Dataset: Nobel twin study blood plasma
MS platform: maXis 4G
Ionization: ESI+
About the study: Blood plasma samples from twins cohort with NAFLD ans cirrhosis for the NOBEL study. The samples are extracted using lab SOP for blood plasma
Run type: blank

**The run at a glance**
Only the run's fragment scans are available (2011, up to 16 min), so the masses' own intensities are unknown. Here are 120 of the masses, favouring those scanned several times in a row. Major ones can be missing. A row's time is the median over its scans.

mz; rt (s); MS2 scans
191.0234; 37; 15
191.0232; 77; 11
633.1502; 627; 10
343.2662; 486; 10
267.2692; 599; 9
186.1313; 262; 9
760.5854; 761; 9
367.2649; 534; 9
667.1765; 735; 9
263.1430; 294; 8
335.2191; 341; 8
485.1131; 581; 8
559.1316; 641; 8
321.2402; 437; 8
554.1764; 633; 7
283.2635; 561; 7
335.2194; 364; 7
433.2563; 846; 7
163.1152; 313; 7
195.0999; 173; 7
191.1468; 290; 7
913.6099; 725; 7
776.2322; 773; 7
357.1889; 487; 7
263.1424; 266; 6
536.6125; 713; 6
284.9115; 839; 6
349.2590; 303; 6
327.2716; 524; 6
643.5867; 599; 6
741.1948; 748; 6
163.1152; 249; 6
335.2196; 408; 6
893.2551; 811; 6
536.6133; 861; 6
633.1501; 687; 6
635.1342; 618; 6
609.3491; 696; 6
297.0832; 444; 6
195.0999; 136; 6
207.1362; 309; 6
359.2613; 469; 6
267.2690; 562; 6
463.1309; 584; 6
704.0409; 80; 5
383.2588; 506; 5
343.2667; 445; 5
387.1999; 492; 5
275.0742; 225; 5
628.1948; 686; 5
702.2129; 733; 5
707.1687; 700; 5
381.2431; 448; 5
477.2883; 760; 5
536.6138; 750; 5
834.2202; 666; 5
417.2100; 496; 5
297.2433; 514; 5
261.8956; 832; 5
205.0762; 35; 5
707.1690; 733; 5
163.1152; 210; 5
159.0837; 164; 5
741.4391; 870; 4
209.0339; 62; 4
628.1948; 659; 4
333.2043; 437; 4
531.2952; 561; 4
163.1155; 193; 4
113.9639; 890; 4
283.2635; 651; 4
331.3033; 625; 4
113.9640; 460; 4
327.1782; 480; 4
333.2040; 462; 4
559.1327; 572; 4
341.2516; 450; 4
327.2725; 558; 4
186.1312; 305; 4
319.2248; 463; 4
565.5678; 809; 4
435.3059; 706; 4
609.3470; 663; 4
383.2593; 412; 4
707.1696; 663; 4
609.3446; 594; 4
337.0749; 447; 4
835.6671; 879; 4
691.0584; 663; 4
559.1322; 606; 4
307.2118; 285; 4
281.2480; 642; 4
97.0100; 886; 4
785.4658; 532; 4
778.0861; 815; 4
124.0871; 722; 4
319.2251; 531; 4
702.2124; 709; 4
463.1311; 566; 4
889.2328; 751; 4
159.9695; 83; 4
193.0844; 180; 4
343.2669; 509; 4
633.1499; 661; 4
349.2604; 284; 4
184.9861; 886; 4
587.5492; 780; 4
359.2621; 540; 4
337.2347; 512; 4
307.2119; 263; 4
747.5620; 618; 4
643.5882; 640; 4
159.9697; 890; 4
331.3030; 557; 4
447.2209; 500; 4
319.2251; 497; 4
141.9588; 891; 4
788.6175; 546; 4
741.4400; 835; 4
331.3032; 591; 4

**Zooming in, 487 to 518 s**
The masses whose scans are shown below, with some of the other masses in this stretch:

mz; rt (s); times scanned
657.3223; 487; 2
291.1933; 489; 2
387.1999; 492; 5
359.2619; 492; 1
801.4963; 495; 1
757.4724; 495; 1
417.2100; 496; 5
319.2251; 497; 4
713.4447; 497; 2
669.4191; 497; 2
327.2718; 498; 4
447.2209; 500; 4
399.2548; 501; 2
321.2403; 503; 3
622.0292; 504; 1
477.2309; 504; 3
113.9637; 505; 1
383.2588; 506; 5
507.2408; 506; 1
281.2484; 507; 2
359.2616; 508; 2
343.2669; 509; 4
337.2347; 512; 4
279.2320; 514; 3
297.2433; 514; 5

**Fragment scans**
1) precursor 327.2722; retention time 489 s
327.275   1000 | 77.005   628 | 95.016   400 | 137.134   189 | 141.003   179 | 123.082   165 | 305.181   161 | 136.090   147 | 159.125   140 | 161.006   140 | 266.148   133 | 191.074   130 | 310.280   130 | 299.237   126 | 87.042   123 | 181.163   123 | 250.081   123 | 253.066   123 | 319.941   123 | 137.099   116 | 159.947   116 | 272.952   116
No confident formula. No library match.

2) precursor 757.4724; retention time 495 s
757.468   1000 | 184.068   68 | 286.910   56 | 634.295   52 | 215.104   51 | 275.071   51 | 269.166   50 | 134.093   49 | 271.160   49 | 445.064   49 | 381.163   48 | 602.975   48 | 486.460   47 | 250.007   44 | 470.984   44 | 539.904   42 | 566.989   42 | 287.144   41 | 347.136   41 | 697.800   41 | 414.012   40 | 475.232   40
Best ion formula, uncertain: C38H70NaO13+. This ion alone may not settle the call.

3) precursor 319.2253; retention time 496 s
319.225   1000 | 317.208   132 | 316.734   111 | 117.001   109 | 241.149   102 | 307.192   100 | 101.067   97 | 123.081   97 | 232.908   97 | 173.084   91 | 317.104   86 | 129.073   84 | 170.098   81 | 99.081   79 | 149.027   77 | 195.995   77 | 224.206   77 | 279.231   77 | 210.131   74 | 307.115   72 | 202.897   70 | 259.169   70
Best ion formula, uncertain: C20H31O3+. This scan alone may not settle the call.

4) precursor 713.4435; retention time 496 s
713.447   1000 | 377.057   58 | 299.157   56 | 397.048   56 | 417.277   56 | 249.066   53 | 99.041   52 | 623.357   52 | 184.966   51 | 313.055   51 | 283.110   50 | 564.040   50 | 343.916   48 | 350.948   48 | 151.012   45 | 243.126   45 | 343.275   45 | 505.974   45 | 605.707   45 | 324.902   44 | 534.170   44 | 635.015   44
Best ion formula, uncertain: C36H66NaO12+. This ion alone may not settle the call.

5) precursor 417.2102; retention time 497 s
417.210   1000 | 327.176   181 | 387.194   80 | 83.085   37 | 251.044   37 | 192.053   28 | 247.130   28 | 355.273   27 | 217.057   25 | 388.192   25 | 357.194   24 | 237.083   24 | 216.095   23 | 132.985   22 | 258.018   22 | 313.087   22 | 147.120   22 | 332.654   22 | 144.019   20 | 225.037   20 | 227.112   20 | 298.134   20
By mass alone: 83.085 C6H11+. No confident formula. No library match.

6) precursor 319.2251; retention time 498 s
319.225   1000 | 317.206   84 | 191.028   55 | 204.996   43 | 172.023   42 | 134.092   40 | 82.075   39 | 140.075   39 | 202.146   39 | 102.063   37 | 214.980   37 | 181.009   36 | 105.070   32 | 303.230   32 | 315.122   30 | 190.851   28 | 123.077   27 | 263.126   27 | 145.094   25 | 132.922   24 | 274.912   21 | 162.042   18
Composition C18H32NaO3+; not identified further. This ion alone may not settle the call.

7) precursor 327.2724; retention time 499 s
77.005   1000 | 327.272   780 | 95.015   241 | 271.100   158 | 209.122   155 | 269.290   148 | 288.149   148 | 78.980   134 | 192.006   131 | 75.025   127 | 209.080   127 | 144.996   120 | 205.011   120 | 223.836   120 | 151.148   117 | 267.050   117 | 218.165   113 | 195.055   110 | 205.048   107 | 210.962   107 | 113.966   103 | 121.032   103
By mass alone: 151.148 C11H19+. No confident formula. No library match.

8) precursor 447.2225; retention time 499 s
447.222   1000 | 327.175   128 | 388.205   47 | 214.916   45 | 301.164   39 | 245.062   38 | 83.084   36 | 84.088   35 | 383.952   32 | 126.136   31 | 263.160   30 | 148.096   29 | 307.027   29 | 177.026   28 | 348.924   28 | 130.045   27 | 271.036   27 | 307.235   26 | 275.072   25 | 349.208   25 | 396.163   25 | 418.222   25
Precursor loses C6H10O4 to 301.164. By mass alone: 148.096 C6H14NO3+. No confident formula. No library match.

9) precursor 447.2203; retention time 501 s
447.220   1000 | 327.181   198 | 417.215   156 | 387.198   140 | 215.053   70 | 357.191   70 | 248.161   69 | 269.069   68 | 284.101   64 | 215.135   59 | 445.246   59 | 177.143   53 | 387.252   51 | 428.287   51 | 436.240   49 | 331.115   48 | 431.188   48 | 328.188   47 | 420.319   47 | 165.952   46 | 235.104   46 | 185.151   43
Precursor loses C2H4O2 to 387.198. No confident formula. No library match.

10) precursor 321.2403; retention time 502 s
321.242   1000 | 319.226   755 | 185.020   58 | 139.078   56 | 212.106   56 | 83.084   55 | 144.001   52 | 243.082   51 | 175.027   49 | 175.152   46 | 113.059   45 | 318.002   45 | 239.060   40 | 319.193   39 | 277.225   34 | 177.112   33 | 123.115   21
Composition C18H34NaO3+; not identified further. This ion alone may not settle the call.

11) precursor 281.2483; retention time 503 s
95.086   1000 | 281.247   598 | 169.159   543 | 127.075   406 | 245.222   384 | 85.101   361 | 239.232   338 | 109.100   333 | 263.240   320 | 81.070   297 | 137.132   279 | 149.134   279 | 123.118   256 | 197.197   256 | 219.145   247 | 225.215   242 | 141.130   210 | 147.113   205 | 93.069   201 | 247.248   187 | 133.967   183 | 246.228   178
Composition C18H33O2+; not identified further.

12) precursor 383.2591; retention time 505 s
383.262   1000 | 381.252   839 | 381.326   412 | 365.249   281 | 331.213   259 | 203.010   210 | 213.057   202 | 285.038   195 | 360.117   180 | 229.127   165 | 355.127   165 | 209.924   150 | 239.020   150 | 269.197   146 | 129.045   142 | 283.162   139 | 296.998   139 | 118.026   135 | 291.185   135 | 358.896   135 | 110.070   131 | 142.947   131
Precursor loses H2O to 365.249. By mass alone: 129.045 C8H5N2+. No confident formula. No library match.

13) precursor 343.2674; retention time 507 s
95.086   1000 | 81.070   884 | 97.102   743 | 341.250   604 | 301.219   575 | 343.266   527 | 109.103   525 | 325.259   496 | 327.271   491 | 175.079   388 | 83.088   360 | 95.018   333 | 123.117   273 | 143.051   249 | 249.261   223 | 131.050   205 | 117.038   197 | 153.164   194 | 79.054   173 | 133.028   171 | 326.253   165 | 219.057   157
By mass alone: 153.164 C11H21+, 123.117 C9H15+, 97.102 C7H13+, 95.086 C7H11+, 81.070 C6H9+, 79.054 C6H7+. Ranked ion formulas (unconfirmed): C20H39O2S+ 0.35. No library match.

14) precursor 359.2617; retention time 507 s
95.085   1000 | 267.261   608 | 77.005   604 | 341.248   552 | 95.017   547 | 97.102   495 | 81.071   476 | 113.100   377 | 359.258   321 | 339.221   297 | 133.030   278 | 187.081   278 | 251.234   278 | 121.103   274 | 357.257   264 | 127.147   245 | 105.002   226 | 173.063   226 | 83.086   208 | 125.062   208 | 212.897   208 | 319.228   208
Best ion formula, uncertain: C20H39O3S+.

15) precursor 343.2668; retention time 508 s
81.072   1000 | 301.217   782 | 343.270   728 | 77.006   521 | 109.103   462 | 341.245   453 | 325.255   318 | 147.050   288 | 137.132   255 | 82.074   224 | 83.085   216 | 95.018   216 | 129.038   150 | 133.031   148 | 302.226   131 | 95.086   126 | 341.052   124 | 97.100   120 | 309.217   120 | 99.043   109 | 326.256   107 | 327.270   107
Precursor loses H2O to 325.255. By mass alone: 137.132 C10H17+, 95.086 C7H11+, 83.085 C6H11+. No confident formula. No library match.

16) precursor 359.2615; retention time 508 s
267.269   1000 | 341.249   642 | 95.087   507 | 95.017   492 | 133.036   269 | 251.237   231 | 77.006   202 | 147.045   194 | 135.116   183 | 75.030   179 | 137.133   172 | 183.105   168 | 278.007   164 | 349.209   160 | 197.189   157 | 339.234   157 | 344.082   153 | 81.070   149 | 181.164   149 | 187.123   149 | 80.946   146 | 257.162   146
By mass alone: 137.133 C10H17+, 135.116 C10H15+, 81.070 C6H9+. No confident formula. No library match.

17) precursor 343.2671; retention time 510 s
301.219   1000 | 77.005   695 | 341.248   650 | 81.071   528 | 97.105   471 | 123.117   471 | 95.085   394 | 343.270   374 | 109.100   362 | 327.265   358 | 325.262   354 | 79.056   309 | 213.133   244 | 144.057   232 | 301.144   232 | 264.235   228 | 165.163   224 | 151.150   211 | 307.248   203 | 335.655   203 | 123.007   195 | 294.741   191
Precursor loses C3H6 to 301.219. By mass alone: 123.117 C9H15+, 109.100 C8H13+, 95.085 C7H11+. No confident formula. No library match.

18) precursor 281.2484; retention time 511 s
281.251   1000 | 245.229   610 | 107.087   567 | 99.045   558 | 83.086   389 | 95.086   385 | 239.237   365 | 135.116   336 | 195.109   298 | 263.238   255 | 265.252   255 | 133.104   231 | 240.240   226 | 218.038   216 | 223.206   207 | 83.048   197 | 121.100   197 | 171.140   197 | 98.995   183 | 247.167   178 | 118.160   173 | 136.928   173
Precursor loses H2O to 263.238, C2H2O to 239.237. By mass alone: 95.086 C7H11+, 83.086 C6H11+. No confident formula. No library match.

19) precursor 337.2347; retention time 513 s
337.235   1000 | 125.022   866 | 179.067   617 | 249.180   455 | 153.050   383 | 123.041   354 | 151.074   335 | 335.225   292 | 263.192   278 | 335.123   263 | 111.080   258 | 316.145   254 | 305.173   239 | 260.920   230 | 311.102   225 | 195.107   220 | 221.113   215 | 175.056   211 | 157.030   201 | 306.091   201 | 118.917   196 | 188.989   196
Best ion formula, uncertain: C18H34NaO4+. This ion alone may not settle the call. Some main peaks are unassigned, so the spectrum may be mixed.

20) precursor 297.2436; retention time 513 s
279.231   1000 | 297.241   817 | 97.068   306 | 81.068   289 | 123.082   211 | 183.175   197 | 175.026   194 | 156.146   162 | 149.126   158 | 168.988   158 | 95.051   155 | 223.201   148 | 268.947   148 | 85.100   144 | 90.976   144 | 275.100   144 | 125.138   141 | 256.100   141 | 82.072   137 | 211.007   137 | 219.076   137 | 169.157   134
Best ion formula, uncertain: C18H33O3+. Some main peaks are unassigned, so the spectrum may be mixed.

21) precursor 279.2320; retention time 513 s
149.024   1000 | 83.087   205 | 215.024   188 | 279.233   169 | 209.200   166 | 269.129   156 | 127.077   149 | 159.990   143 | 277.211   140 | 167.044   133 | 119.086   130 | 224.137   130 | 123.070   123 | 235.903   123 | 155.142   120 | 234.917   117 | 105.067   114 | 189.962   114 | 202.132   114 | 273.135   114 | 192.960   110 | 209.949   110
Best ion formula, uncertain: C18H31O2+. Some main peaks are unassigned, so the spectrum may be mixed.

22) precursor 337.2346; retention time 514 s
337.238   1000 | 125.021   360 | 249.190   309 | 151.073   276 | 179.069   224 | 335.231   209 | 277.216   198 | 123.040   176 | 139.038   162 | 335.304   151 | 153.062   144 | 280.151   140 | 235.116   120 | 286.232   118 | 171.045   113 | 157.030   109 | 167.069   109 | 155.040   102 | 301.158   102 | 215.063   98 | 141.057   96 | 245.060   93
No confident formula. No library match.

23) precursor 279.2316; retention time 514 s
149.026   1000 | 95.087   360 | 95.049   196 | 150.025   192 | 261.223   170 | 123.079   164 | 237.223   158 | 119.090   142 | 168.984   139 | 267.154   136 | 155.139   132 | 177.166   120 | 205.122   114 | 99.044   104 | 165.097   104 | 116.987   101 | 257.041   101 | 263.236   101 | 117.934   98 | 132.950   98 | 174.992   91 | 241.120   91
Best ion formula, uncertain: C18H31O2+. Some main peaks are unassigned, so the spectrum may be mixed.

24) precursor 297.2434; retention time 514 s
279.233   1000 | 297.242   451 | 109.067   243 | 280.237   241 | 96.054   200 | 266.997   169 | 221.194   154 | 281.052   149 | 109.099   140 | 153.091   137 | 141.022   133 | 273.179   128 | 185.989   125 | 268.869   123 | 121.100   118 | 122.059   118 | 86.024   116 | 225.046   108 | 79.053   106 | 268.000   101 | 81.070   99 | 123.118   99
Best ion formula, uncertain: C18H33O3+. Some main peaks are unassigned, so the spectrum may be mixed.

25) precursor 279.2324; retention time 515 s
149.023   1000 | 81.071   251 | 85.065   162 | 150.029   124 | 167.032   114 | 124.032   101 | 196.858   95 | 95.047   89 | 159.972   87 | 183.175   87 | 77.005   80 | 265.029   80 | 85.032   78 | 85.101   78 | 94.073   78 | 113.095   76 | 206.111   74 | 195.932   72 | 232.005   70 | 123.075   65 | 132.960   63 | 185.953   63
Best ion formula, uncertain: C18H31O2+. Some main peaks are unassigned, so the spectrum may be mixed.

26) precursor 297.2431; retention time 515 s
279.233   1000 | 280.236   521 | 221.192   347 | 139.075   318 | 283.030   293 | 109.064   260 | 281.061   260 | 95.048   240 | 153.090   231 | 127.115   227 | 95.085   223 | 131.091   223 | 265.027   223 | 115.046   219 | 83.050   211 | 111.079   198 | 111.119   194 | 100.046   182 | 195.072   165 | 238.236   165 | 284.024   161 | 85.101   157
Precursor loses H2O to 279.233. By mass alone: 95.085 C7H11+, 85.101 C6H13+, 83.050 C5H7O+. No confident formula. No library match.

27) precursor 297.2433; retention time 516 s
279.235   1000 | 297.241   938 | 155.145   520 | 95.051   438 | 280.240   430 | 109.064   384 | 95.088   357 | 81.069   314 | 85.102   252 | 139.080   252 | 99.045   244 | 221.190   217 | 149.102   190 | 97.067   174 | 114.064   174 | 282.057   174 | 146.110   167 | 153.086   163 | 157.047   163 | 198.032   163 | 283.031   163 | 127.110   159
Best ion formula, uncertain: C18H33O3+. Some main peaks are unassigned, so the spectrum may be mixed.

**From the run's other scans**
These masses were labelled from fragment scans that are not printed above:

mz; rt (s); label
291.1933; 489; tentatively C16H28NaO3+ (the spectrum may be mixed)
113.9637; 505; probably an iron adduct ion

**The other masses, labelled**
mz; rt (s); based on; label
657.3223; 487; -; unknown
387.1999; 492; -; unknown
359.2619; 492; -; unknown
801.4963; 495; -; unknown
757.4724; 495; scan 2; tentatively C38H70NaO13+
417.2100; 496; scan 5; unknown
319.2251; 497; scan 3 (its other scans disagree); tentatively C20H31O3+
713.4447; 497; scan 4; tentatively C36H66NaO12+
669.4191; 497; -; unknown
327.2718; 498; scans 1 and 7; unknown
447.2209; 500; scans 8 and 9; unknown
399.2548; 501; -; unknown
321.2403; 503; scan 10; probably C18H34NaO3+
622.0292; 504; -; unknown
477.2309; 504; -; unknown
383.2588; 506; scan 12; unknown
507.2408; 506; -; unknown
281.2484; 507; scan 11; probably C18H33O2+
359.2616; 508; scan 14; tentatively C20H39O3S+
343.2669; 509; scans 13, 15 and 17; unknown
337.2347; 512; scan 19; tentatively C18H34NaO4+ (the spectrum may be mixed)
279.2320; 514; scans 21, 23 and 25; tentatively C18H31O2+ (the spectrum may be mixed)
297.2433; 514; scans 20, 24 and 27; tentatively C18H33O3+ (the spectrum may be mixed)